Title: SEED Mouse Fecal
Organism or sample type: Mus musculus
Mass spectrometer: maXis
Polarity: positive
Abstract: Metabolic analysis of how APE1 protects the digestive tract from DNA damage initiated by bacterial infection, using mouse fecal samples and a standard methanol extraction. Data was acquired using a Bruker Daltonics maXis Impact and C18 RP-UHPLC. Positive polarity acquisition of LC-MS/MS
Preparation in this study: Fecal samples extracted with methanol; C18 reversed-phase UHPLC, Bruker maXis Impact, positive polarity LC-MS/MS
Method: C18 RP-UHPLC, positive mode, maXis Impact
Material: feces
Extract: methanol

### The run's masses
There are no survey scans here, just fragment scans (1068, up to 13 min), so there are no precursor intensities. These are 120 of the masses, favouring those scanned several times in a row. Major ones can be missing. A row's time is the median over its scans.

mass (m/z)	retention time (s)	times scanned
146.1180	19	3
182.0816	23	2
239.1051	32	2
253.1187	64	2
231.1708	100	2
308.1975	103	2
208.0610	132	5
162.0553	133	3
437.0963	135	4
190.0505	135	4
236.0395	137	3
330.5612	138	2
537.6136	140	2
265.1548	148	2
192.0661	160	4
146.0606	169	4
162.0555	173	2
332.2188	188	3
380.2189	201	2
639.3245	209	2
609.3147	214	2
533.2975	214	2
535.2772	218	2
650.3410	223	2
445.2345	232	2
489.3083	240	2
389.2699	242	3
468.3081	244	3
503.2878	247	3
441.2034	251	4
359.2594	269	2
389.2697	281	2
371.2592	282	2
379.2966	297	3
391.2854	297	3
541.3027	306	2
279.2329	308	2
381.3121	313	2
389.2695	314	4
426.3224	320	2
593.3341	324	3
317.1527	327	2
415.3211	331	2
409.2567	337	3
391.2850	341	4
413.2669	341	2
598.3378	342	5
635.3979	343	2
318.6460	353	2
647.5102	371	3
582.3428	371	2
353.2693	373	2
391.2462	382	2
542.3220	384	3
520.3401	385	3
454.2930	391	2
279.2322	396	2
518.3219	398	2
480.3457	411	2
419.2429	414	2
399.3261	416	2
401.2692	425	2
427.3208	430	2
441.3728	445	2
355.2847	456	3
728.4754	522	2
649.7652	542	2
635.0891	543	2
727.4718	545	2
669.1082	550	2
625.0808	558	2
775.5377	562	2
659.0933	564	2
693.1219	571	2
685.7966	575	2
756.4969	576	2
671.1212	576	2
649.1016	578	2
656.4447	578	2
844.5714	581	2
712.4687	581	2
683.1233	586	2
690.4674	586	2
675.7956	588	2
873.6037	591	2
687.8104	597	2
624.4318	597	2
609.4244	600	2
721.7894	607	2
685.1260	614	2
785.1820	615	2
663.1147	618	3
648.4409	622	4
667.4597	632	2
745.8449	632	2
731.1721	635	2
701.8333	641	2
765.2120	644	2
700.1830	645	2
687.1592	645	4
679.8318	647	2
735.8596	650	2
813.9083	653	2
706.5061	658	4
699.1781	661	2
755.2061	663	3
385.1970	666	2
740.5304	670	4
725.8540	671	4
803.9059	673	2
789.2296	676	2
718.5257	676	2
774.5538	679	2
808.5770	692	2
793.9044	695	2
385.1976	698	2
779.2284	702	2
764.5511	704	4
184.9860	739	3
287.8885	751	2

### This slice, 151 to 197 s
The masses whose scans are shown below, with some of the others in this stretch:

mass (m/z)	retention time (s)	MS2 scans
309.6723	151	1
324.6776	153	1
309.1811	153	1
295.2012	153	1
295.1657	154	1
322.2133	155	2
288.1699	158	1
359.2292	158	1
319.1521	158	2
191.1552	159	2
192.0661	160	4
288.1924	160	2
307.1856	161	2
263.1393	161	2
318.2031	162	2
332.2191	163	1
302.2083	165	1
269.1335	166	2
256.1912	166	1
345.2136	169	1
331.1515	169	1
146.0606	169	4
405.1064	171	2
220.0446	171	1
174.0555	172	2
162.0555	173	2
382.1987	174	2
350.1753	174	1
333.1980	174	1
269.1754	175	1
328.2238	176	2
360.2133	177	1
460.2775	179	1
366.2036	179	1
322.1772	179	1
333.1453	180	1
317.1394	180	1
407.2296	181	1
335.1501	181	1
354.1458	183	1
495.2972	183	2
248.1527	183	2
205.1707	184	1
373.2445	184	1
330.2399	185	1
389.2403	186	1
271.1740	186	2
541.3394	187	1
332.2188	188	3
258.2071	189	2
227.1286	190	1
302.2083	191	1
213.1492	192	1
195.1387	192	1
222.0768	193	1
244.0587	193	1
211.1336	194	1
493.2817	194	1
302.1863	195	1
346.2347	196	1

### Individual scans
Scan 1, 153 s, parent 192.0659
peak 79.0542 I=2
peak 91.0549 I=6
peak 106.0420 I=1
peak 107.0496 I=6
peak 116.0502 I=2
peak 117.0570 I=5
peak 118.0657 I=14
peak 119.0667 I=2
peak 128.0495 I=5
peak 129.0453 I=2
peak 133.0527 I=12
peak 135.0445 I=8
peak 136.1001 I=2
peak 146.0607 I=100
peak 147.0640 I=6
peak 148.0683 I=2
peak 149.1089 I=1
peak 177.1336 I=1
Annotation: [M+H]+ of C10H9NO3; best candidate, uncertain: 5-hydroxyindole-3-acetic acid, O=C(O)Cc1c[nH]c2ccc(O)cc12. Confidence 0.63. Likely class: Indoles and derivatives.
Fragment ions: 146.0607 C9H8NO+; 135.0445 C8H7O2+; 133.0527 C8H7NO+•; 128.0495 C9H6N+; 118.0657 C8H8N+; 107.0496 C7H7O+; 91.0549 C7H7+
Possible structures for C10H9NO3 [M+H]+ (probability): 5-hydroxyindole-3-acetic acid, O=C(O)Cc1c[nH]c2ccc(O)cc12 63%; not listed 37%

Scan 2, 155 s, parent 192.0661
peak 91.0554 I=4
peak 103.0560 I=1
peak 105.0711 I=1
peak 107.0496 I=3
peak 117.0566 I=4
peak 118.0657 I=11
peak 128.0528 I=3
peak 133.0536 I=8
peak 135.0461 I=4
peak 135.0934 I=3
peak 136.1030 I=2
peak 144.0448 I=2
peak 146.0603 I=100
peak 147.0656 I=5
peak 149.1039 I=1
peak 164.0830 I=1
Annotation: Likely (2-oxo-2,3-dihydro-1H-indol-3-yl)acetic acid, O=C(O)CC1C(O)=Nc2ccccc21 (C10H9NO3, [M+H]+). A better scan would help confirm this. Confidence 0.82.
Fragment ions: 146.0603 C9H8NO+; 118.0657 C8H8N+
Possible structures for C10H9NO3 [M+H]+ (probability): (2-oxo-2,3-dihydro-1H-indol-3-yl)acetic acid, O=C(O)CC1C(O)=Nc2ccccc21 82%; not listed 18%

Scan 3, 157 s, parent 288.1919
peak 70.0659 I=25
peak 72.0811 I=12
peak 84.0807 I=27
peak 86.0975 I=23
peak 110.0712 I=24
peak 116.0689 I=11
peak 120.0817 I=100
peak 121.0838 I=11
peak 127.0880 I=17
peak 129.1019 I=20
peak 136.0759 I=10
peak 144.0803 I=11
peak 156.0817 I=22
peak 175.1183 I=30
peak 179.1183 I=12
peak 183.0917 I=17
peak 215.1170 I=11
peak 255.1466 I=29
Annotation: Ion C13H26N3O4+, likely [M+H]+ of C13H25N3O4; structure open. A better scan would help confirm this. Confidence 0.88.
Fragment ions: 255.1466 C13H21NO4+•; 179.1183 C10H15N2O+; 156.0817 C11H10N+; 136.0759 C8H10NO+; 129.1019 C6H13N2O+; 127.0880 C6H11N2O+; 120.0817 C8H10N+; 110.0712 C5H8N3+; 86.0975 C5H12N+; 84.0807 C5H10N+; 72.0811 C4H10N+; 70.0659 C4H8N+
Possible structures for C13H25N3O4 [M+H]+ (probability): Gly-Ile-Val, CCC(C)C(NC(=O)CN)C(=O)NC(C(=O)O)C(C)C 7%; Gly-Leu-Val, CC(C)CC(NC(=O)CN)C(=O)NC(C(=O)O)C(C)C 4%; Leu-Gly-Val, CC(C)CC(N)C(=O)NCC(=O)NC(C(=O)O)C(C)C 3%; not listed 86%

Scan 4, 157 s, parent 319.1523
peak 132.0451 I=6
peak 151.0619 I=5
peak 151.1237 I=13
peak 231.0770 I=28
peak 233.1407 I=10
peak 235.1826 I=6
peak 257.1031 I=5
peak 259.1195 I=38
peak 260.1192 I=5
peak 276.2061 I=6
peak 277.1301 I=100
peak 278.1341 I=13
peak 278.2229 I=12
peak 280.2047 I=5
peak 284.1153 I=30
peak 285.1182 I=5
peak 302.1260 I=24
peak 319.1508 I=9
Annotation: Tentative composition C14H19N6O3+. A better scan would help confirm this. Confidence 0.74.
Fragment ions: 319.1508 precursor; 302.1260 C14H16N5O3+; 284.1153 C14H14N5O2+; 277.1301 C13H17N4O3+; 259.1195 C13H15N4O2+; 257.1031 C13H13N4O2+; 233.1407 C12H17N4O+; 231.0770 C12H11N2O3+; 151.1237 C9H15N2+; 151.0619 C6H7N4O+; 132.0451 C8H6NO+

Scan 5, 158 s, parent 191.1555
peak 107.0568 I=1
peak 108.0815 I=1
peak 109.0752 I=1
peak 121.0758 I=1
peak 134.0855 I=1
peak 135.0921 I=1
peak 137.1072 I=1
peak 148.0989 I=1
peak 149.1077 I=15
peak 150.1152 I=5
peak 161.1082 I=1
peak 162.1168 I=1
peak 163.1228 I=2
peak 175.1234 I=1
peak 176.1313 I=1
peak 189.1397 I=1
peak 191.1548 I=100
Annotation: Ion C12H19N2+, likely [M+H]+ of C12H18N2; structure open. Confidence 0.71.
Fragment ions: 191.1548 precursor; 163.1228 C10H15N2+; 161.1082 C10H13N2+; 150.1152 C9H14N2+•; 149.1077 C9H13N2+; 137.1072 C8H13N2+; 135.0921 C8H11N2+; 121.0758 C7H9N2+; 108.0815 C7H10N+

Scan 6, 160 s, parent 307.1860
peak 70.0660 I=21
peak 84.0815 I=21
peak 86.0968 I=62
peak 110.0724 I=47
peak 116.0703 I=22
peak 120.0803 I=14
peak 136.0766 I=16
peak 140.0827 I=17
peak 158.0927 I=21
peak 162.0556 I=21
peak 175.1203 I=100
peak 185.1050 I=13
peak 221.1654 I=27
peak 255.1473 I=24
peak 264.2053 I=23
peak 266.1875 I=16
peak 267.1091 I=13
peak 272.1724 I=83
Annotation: Low-mass fragments fit 158.0927 C6H12N3O2+, 136.0766 C8H10NO+, 116.0703 C5H10NO2+, 86.0968 C5H12N+, 84.0815 C5H10N+, 70.0660 C4H8N+. No confident formula. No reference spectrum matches.

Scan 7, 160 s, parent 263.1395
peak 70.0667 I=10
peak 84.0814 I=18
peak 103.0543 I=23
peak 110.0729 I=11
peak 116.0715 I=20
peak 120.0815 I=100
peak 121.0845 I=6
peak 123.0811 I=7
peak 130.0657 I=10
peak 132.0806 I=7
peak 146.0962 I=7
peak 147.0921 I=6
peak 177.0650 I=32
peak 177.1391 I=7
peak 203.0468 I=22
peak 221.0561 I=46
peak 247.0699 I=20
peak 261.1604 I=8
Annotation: Ion C14H19N2O3+, likely [M+H]+ of C14H18N2O3; structure open. Confidence 0.81. Likely class: Carboxylic acids and derivatives.
Fragment ions: 177.1391 C11H17N2+; 147.0921 C9H11N2+; 146.0962 C10H12N+; 132.0806 C9H10N+; 130.0657 C9H8N+; 123.0811 C8H11O+; 120.0815 C8H10N+; 116.0715 C5H10NO2+; 103.0543 C8H7+; 84.0814 C5H10N+

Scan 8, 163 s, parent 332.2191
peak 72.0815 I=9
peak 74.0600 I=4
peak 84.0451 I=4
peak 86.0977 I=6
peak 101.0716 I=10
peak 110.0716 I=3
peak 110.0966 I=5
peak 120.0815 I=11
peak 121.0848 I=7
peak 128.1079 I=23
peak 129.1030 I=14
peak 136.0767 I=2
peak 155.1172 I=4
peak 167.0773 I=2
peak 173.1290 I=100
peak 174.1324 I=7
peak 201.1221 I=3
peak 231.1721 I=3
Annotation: Ion C15H30N3O5+, likely [M+H]+ of C15H29N3O5; structure open. Confidence 0.97.
Fragment ions: 173.1290 C8H17N2O2+; 129.1030 C6H13N2O+; 128.1079 C7H14NO+; 120.0815 C8H10N+; 110.0966 C7H12N+; 101.0716 C4H9N2O+; 86.0977 C5H12N+; 72.0815 C4H10N+
Possible structures for C15H29N3O5 [M+H]+ (probability): Thr-Val-Ile, CCC(C)C(NC(=O)C(NC(=O)C(N)C(C)O)C(C)C)C(=O)O 19%; Thr-Val-Leu, CC(C)CC(NC(=O)C(NC(=O)C(N)C(C)O)C(C)C)C(=O)O 17%; not listed 64%

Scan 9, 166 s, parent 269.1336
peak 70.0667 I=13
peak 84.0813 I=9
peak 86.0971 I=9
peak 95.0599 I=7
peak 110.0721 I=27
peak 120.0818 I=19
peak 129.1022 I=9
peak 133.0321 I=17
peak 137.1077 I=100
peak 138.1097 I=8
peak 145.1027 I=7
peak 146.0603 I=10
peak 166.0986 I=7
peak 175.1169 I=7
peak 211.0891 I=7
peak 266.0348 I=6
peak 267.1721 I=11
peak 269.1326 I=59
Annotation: Low-mass fragments fit 137.1077 C8H13N2+, 120.0818 C8H10N+, 86.0971 C5H12N+, 84.0813 C5H10N+. No confident formula. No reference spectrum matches.

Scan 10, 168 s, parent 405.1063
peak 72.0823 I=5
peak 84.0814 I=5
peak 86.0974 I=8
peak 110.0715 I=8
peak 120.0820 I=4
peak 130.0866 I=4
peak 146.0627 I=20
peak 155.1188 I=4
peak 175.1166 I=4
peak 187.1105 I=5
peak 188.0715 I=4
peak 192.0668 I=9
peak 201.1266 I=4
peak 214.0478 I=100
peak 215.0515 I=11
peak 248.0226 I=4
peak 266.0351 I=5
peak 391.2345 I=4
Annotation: Likely (2-oxo-2,3-dihydro-1H-indol-3-yl)acetic acid, O=C(O)CC1C(O)=Nc2ccccc21 (C10H9NO3, [2M+Na]+). Confidence 0.81. Likely class: Indoles and derivatives. This ion alone may not settle the call.
Fragment ions: 214.0478 C10H9NNaO3+; 192.0668 C10H10NO3+; 188.0715 C11H10NO2+; 84.0814 C5H10N+

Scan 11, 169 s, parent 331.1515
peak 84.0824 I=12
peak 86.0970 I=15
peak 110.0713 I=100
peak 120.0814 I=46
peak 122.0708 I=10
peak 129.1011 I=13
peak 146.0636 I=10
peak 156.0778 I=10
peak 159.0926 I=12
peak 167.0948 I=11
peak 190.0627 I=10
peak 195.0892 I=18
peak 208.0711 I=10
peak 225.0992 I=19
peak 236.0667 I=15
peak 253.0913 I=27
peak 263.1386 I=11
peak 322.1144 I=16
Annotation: Low-mass fragments fit 120.0814 C8H10N+, 110.0713 C5H8N3+, 86.0970 C5H12N+. Tentative formulas, best first: C15H19N6O3+ 0.09. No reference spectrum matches.

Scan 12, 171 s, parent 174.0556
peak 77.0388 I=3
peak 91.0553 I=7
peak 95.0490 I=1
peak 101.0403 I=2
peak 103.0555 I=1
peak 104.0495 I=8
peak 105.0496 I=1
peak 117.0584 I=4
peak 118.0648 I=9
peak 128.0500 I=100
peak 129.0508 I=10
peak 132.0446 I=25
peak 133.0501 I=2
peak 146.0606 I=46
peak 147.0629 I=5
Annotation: Elutes with scan 10, and the two masses fit one molecule, C10H9NO3, as [2M+Na]+ there and [M+H-H2O]+ here. That would make the ion C10H8NO2+.
Fragment ions: 146.0606 C9H8NO+; 132.0446 C8H6NO+; 128.0500 C9H6N+; 118.0648 C8H8N+; 104.0495 C7H6N+; 91.0553 C7H7+

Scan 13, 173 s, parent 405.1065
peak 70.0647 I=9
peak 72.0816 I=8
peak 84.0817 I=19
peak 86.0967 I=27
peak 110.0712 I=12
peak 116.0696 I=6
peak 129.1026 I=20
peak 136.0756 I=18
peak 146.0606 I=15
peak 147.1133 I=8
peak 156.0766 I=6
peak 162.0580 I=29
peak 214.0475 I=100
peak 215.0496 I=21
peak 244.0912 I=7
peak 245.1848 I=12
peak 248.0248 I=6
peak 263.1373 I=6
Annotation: Low-mass fragments fit 156.0766 C6H10N3O2+, 147.1133 C6H15N2O2+, 110.0712 C5H8N3+, 86.0967 C5H12N+, 84.0817 C5H10N+, 72.0816 C4H10N+, 70.0647 C4H8N+. No confident formula. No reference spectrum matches.

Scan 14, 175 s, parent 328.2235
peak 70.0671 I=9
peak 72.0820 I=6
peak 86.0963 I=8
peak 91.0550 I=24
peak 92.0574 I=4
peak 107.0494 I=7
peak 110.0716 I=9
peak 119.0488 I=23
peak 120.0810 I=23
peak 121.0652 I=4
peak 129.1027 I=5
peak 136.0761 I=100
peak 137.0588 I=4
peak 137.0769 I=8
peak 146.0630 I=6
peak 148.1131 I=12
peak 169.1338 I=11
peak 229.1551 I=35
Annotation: Ion C16H30N3O4+, likely [M+H]+ of C16H29N3O4; structure open. Confidence 0.95.
Fragment ions: 229.1551 C11H21N2O3+; 169.1338 C9H17N2O+; 148.1131 C10H14N+; 136.0761 C8H10NO+; 129.1027 C6H13N2O+; 121.0652 C8H9O+; 120.0810 C8H10N+; 119.0488 C8H7O+; 110.0716 C5H8N3+; 107.0494 C7H7O+; 91.0550 C7H7+; 86.0963 C5H12N+; 72.0820 C4H10N+
Possible structures for C16H29N3O4 [M+H]+ (probability): Diprotin B, CC(C)CC(NC(=O)C1CCCN1C(=O)C(N)C(C)C)C(=O)O 31%; CCC(C)C(NC(=O)C1CCCN1C(=O)C(N)C(C)C)C(=O)O 10%; not listed 59%

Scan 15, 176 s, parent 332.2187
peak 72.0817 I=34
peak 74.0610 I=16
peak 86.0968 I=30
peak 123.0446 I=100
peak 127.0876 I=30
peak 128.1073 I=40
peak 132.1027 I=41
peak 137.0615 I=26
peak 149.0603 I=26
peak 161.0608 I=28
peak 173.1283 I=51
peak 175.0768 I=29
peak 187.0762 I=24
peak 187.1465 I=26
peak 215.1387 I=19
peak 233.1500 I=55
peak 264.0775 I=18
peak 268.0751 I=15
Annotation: Ion C15H30N3O5+, likely [M+H]+ of C15H29N3O5; structure open. Confidence 0.95.
Fragment ions: 233.1500 C10H21N2O4+; 215.1387 C10H19N2O3+; 175.0768 C11H11O2+; 173.1283 C8H17N2O2+; 161.0608 C10H9O2+; 149.0603 C9H9O2+; 132.1027 C6H14NO2+; 128.1073 C7H14NO+; 127.0876 C6H11N2O+; 123.0446 C7H7O2+; 86.0968 C5H12N+; 74.0610 C3H8NO+; 72.0817 C4H10N+
Possible structures for C15H29N3O5 [M+H]+ (probability): Thr-Val-Leu, CC(C)CC(NC(=O)C(NC(=O)C(N)C(C)O)C(C)C)C(=O)O 8%; Val-Thr-Ile, CCC(C)C(NC(=O)C(NC(=O)C(N)C(C)C)C(C)O)C(=O)O 5%; not listed 87%

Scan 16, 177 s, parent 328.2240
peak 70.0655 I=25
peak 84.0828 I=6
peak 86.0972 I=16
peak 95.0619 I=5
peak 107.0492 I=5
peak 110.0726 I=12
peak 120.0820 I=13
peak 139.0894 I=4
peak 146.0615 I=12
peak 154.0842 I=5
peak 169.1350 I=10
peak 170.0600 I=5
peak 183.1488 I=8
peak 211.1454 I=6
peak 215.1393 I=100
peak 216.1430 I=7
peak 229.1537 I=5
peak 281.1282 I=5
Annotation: Ion C16H30N3O4+, likely [M+H]+ of C16H29N3O4; structure open. Confidence 0.95.
Fragment ions: 215.1393 C10H19N2O3+; 211.1454 C11H19N2O2+; 170.0600 C11H8NO+; 169.1350 C9H17N2O+; 146.0615 C9H8NO+; 120.0820 C8H10N+; 110.0726 C5H8N3+; 107.0492 C7H7O+; 86.0972 C5H12N+; 70.0655 C4H8N+
Possible structures for C16H29N3O4 [M+H]+ (probability): Leu-Pro-Val, CC(C)CC(N)C(=O)N1CCCC1C(=O)NC(C(=O)O)C(C)C 27%; Ile-Pro-Val, CCC(C)C(N)C(=O)N1CCCC1C(=O)NC(C(=O)O)C(C)C 23%; not listed 50%

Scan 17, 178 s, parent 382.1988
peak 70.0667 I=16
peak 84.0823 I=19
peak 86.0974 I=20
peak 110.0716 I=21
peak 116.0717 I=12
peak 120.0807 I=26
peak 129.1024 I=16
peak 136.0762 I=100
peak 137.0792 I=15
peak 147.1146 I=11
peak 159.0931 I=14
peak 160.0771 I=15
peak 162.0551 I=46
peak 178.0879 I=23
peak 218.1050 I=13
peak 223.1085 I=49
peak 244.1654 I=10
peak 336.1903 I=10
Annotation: Ion C18H28N3O6+, likely [M+H]+ of C18H27N3O6; structure open. Confidence 0.90.
Fragment ions: 244.1654 C11H22N3O3+; 223.1085 C11H15N2O3+; 218.1050 C12H14N2O2+•; 162.0551 C9H8NO2+; 160.0771 C10H10NO+; 159.0931 C10H11N2+; 136.0762 C8H10NO+; 129.1024 C6H13N2O+; 120.0807 C8H10N+; 116.0717 C5H10NO2+; 110.0716 C5H8N3+; 86.0974 C5H12N+
Possible structures for C18H27N3O6 [M+H]+ (probability): Ser-Tyr-Leu, CC(C)CC(NC(=O)C(Cc1ccc(O)cc1)NC(=O)C(N)CO)C(=O)O 8%; Ser-Tyr-Ile, CCC(C)C(NC(=O)C(Cc1ccc(O)cc1)NC(=O)C(N)CO)C(=O)O 7%; Tyr-Ser-Leu, CC(C)CC(NC(=O)C(CO)NC(=O)C(N)Cc1ccc(O)cc1)C(=O)O 3%; not listed 82%

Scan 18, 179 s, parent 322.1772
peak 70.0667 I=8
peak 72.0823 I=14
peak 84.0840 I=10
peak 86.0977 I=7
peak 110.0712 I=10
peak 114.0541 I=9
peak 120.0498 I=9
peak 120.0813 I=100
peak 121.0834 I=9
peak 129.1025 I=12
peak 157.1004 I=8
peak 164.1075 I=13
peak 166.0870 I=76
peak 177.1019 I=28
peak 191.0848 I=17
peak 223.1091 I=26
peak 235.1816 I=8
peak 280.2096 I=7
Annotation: [M+H]+ of C16H23N3O4; a weak lead is Val-Gly-Phe, CC(C)C(N)C(=O)NCC(=O)NC(Cc1ccccc1)C(=O)O or something close to it. Confidence 0.58. Likely class: Polypeptides.
Fragment ions: 235.1816 C14H23N2O+; 223.1091 C11H15N2O3+; 166.0870 C9H12NO2+; 164.1075 C10H14NO+; 129.1025 C6H13N2O+; 120.0813 C8H10N+; 110.0712 C5H8N3+

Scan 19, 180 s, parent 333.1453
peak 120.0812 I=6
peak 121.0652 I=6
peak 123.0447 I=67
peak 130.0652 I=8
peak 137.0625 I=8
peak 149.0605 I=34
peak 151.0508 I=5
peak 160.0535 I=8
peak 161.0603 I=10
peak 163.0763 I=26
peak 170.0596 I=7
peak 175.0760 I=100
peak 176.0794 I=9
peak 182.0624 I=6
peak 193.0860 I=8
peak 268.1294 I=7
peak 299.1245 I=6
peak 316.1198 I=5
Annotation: Likely calcium adduct ion: CaC13H27NO6+. Confidence 0.51.

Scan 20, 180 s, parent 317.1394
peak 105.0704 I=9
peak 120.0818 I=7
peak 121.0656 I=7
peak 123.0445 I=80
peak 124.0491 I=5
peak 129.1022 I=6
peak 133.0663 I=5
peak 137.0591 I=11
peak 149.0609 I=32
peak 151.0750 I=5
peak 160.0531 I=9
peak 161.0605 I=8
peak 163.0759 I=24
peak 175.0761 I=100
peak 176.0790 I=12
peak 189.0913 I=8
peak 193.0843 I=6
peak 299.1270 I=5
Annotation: Composition C18H21O5+; not identified further. Confidence 0.98.
Fragment ions: 189.0913 C12H13O2+; 175.0761 C11H11O2+; 163.0759 C10H11O2+; 161.0605 C10H9O2+; 151.0750 C9H11O2+; 149.0609 C9H9O2+; 133.0663 C9H9O+; 123.0445 C7H7O2+; 121.0656 C8H9O+; 105.0704 C8H9+

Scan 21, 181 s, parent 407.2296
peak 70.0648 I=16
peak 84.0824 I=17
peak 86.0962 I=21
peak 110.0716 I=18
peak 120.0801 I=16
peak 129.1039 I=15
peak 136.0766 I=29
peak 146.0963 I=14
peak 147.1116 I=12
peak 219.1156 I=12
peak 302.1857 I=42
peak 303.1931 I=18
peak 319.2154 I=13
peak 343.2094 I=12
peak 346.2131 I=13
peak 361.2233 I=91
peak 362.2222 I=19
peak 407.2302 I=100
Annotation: Tentative composition C20H31N4O5+. Confidence 0.54.
Fragment ions: 407.2302 precursor; 361.2233 C19H29N4O3+; 346.2131 C19H28N3O3+; 303.1931 C14H27N2O5+; 146.0963 C10H12N+; 136.0766 C8H10NO+; 110.0716 C5H8N3+; 86.0962 C5H12N+; 70.0648 C4H8N+

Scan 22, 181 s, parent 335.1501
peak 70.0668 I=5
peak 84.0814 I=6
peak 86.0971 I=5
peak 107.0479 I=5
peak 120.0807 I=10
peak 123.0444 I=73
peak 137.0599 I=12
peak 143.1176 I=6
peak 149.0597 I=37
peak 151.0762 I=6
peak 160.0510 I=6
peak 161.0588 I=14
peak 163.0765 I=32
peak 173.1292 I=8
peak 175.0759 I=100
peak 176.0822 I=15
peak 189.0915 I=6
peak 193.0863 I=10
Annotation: Ion C18H23O6+, likely [M+H]+ of C18H22O6; structure open. Confidence 0.91.
Fragment ions: 193.0863 C11H13O3+; 189.0915 C12H13O2+; 175.0759 C11H11O2+; 163.0765 C10H11O2+; 151.0762 C9H11O2+; 149.0597 C9H9O2+; 137.0599 C8H9O2+; 123.0444 C7H7O2+

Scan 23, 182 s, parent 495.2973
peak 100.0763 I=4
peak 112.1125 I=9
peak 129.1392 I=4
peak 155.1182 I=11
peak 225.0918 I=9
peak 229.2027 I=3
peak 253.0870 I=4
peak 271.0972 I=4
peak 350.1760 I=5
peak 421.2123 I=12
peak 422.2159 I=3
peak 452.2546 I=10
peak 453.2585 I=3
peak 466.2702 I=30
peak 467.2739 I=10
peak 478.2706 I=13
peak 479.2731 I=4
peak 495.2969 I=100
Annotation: Ion C28H39N4O4+, likely [M+H]+ of C28H38N4O4; structure open. Confidence 0.77.
Fragment ions: 495.2969 precursor; 478.2706 C28H36N3O4+; 466.2702 C27H36N3O4+; 452.2546 C26H34N3O4+; 421.2123 C25H29N2O4+; 350.1760 C22H24NO3+; 271.0972 C16H15O4+; 253.0870 C16H13O3+; 229.2027 C11H25N4O+; 225.0918 C15H13O2+; 155.1182 C8H15N2O+; 129.1392 C7H17N2+; 112.1125 C7H14N+; 100.0763 C5H10NO+
Possible structures for C28H38N4O4 [M+H]+ (probability): O=C1CC2NCCCNCCCCN(CCCN1)C(=O)CCc1ccc(O)c(c1)Oc1ccc2cc1 (in silico) 17%; not listed 83%

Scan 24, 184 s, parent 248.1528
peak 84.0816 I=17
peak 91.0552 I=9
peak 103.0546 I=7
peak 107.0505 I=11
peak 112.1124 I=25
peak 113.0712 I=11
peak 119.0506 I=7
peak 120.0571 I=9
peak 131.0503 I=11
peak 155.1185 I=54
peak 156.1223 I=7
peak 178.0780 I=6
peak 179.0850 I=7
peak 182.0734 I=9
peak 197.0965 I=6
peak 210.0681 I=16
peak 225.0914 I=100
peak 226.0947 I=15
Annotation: Low-mass fragments fit 155.1185 C8H15N2O+, 113.0712 C5H9N2O+, 112.1124 C7H14N+, 84.0816 C5H10N+. No confident formula. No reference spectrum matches.

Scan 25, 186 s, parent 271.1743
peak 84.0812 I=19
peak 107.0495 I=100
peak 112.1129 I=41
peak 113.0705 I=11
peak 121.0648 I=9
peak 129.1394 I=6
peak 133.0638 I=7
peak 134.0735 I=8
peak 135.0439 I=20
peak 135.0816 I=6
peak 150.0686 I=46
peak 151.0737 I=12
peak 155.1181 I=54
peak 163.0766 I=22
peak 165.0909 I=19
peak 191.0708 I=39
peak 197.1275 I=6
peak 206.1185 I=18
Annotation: Low-mass fragments fit 129.1394 C7H17N2+, 112.1129 C7H14N+, 84.0812 C5H10N+. No confident formula. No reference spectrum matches.

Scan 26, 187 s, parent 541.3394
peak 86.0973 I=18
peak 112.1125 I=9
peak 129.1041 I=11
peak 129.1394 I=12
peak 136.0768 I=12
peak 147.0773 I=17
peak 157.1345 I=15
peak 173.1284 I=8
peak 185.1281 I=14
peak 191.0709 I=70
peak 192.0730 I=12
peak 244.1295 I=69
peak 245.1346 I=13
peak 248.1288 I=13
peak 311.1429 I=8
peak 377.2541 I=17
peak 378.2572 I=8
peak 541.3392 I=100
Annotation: Ion C30H45N4O5+, likely [M+H]+ of C30H44N4O5; structure open. Confidence 0.92.
Fragment ions: 541.3392 precursor; 248.1288 C14H18NO3+; 244.1295 C10H18N3O4+; 191.0709 C11H11O3+; 173.1284 C8H17N2O2+; 157.1345 C8H17N2O+; 147.0773 C5H11N2O3+; 136.0768 C8H10NO+; 129.1394 C7H17N2+; 112.1125 C7H14N+; 86.0973 C5H12N+

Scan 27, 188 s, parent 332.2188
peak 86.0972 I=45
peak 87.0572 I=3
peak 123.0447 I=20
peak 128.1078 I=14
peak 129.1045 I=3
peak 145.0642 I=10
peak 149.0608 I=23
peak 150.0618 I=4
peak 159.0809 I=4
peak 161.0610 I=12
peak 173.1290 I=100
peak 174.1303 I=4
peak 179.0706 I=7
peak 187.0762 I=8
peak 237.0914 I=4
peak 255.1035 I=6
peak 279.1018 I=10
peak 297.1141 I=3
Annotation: [M+H]+ of C15H29N3O5; a weak lead is Ser-Ile-Ile, CCC(C)C(NC(=O)C(NC(=O)C(N)CO)C(C)CC)C(=O)O or something close to it. Confidence 0.51.
Fragment ions: 179.0706 C10H11O3+; 173.1290 C8H17N2O2+; 161.0610 C10H9O2+; 159.0809 C11H11O+; 149.0608 C9H9O2+; 145.0642 C8H7N3+•; 128.1078 C7H14NO+; 123.0447 C7H7O2+; 86.0972 C5H12N+
Possible structures for C15H29N3O5 [M+H]+ (probability): Ser-Ile-Ile, CCC(C)C(NC(=O)C(NC(=O)C(N)CO)C(C)CC)C(=O)O 8%; Ser-Leu-Leu, CC(C)CC(NC(=O)C(CC(C)C)NC(=O)C(N)CO)C(=O)O 4%; Ser-Ile-Leu, CCC(C)C(NC(=O)C(N)CO)C(=O)NC(CC(C)C)C(=O)O 3%; not listed 85%

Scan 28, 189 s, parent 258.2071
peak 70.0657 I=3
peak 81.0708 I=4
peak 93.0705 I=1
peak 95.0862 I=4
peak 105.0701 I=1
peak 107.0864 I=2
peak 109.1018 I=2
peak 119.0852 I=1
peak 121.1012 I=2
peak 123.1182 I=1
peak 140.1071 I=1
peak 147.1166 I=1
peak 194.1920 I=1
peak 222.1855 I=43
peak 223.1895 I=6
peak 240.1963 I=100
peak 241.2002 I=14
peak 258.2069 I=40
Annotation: Ion C14H28NO3+, likely [M+H]+ of C14H27NO3; structure open. Confidence 0.94.
Fragment ions: 258.2069 precursor; 240.1963 C14H26NO2+; 222.1855 C14H24NO+; 95.0862 C7H11+
Possible structures for C14H27NO3 [M+H]+ (probability): CC1NC(CCCCCCCC(=O)O)CCC1O 21%; not listed 79%

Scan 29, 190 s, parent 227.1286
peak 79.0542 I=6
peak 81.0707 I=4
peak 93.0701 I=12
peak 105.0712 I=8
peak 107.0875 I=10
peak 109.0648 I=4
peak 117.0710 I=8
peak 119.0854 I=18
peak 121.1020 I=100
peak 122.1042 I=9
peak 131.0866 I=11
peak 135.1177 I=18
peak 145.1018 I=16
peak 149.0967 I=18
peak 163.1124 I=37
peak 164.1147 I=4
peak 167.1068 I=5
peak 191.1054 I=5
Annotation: Composition C12H19O4+; not identified further. Confidence 1.00.
Fragment ions: 167.1068 C10H15O2+; 163.1124 C11H15O+; 149.0967 C10H13O+; 145.1018 C11H13+; 135.1177 C10H15+; 131.0866 C10H11+; 121.1020 C9H13+; 119.0854 C9H11+; 117.0710 C9H9+; 109.0648 C7H9O+; 105.0712 C8H9+; 93.0701 C7H9+; 79.0542 C6H7+
Possible structures for C12H18O4 [M+H]+ (probability): 12-hydroxyjasmonic acid, O=C(O)CC1CCC(=O)C1CC=CCCO 14%; 5-[4-(5-oxooxolan-2-yl)butyl]oxolan-2-one, O=C1CCC(CCCCC2CCC(=O)O2)O1 14%; not listed 72%

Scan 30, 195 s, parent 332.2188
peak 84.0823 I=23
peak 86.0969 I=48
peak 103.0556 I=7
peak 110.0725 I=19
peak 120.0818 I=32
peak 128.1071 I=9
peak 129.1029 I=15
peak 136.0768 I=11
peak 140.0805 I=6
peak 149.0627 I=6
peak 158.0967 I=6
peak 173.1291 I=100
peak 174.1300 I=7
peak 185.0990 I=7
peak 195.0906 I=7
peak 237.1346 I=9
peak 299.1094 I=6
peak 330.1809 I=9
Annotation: Tentative composition C15H30N3O5+. Confidence 0.80.
Fragment ions: 173.1291 C8H17N2O2+; 158.0967 C11H12N+; 136.0768 C8H10NO+; 129.1029 C6H13N2O+; 128.1071 C7H14NO+; 120.0818 C8H10N+; 110.0725 C5H8N3+; 103.0556 C8H7+; 86.0969 C5H12N+
Possible structures for C15H29N3O5 [M+H]+ (probability): Ser-Leu-Leu, CC(C)CC(NC(=O)C(CC(C)C)NC(=O)C(N)CO)C(=O)O 20%; Ser-Ile-Ile, CCC(C)C(NC(=O)C(NC(=O)C(N)CO)C(C)CC)C(=O)O 19%; Ser-Ile-Leu, CCC(C)C(NC(=O)C(N)CO)C(=O)NC(CC(C)C)C(=O)O 11%; Ser-Leu-Ile, CCC(C)C(NC(=O)C(CC(C)C)NC(=O)C(N)CO)C(=O)O 6%; Ile-Ser-Ile, CCC(C)C(N)C(=O)NC(CO)C(=O)NC(C(=O)O)C(C)CC 3%; not listed 41%

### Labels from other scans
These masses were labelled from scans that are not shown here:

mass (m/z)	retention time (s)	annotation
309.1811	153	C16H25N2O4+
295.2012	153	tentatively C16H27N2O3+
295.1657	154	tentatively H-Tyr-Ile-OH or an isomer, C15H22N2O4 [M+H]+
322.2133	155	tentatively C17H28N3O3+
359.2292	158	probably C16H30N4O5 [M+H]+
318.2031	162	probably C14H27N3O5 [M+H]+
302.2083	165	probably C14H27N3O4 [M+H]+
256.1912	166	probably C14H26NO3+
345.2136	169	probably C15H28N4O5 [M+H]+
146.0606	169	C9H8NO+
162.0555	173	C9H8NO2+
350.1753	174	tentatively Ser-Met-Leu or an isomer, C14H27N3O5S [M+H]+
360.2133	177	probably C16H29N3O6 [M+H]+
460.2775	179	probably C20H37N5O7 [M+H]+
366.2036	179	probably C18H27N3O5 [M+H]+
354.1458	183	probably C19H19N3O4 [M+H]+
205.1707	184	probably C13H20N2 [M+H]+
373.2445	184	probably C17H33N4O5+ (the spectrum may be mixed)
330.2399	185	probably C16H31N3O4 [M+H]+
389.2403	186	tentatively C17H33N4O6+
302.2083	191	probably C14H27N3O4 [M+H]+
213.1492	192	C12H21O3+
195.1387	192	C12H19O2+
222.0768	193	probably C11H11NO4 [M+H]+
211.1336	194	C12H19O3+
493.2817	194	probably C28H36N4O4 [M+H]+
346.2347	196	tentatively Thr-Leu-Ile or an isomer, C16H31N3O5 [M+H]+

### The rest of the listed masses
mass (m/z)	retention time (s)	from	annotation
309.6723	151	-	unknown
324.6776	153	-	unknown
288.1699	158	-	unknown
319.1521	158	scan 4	tentatively C14H19N6O3+
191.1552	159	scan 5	probably C12H18N2 [M+H]+
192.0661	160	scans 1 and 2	likely (2-oxo-2,3-dihydro-1H-indol-3-yl)acetic acid, C10H9NO3 [M+H]+
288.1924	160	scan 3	probably C13H25N3O4 [M+H]+
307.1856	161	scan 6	unknown
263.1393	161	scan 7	probably C14H18N2O3 [M+H]+
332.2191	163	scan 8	probably C15H29N3O5 [M+H]+
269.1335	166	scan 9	unknown
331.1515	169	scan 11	unknown
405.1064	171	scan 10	likely (2-oxo-2,3-dihydro-1H-indol-3-yl)acetic acid, C10H9NO3 [2M+Na]+
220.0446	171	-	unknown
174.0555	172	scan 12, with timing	probably [M+H-H2O]+ of the molecule that gives 405.1064 (likely (2-oxo-2,3-dihydro-1H-indol-3-yl)acetic acid)
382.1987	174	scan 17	probably C18H27N3O6 [M+H]+
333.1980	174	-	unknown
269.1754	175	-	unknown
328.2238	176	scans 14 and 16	probably C16H29N3O4 [M+H]+
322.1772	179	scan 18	tentatively Val-Gly-Phe or an isomer, C16H23N3O4 [M+H]+
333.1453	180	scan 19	probably a calcium adduct ion
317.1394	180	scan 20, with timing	probably [M+H-H2O]+ of the molecule that gives 335.1501 (C18H22O6)
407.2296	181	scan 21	tentatively C20H31N4O5+
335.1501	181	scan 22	probably C18H22O6 [M+H]+
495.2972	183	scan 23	probably C28H38N4O4 [M+H]+
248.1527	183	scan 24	unknown
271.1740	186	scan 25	unknown
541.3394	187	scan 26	probably C30H44N4O5 [M+H]+
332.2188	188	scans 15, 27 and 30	tentatively Ser-Ile-Ile or an isomer, C15H29N3O5 [M+H]+
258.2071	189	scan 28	probably C14H27NO3 [M+H]+
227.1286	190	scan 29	C12H19O4+
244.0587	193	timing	probably [M+Na]+ of the molecule that gives 222.0768 (C11H11NO4)
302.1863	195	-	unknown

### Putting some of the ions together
- At 171 s, 2 masses probably come from one molecule, likely (2-oxo-2,3-dihydro-1H-indol-3-yl)acetic acid (C10H9NO3): 405.1064 [2M+Na]+ and 174.0555 [M+H-H2O]+.
- At 181 s, 2 masses probably come from one molecule, C18H22O6: 335.1501 [M+H]+ and 317.1394 [M+H-H2O]+.
- At 193 s, 2 masses probably come from one molecule, C11H11NO4: 222.0768 [M+H]+ and 244.0587 [M+Na]+.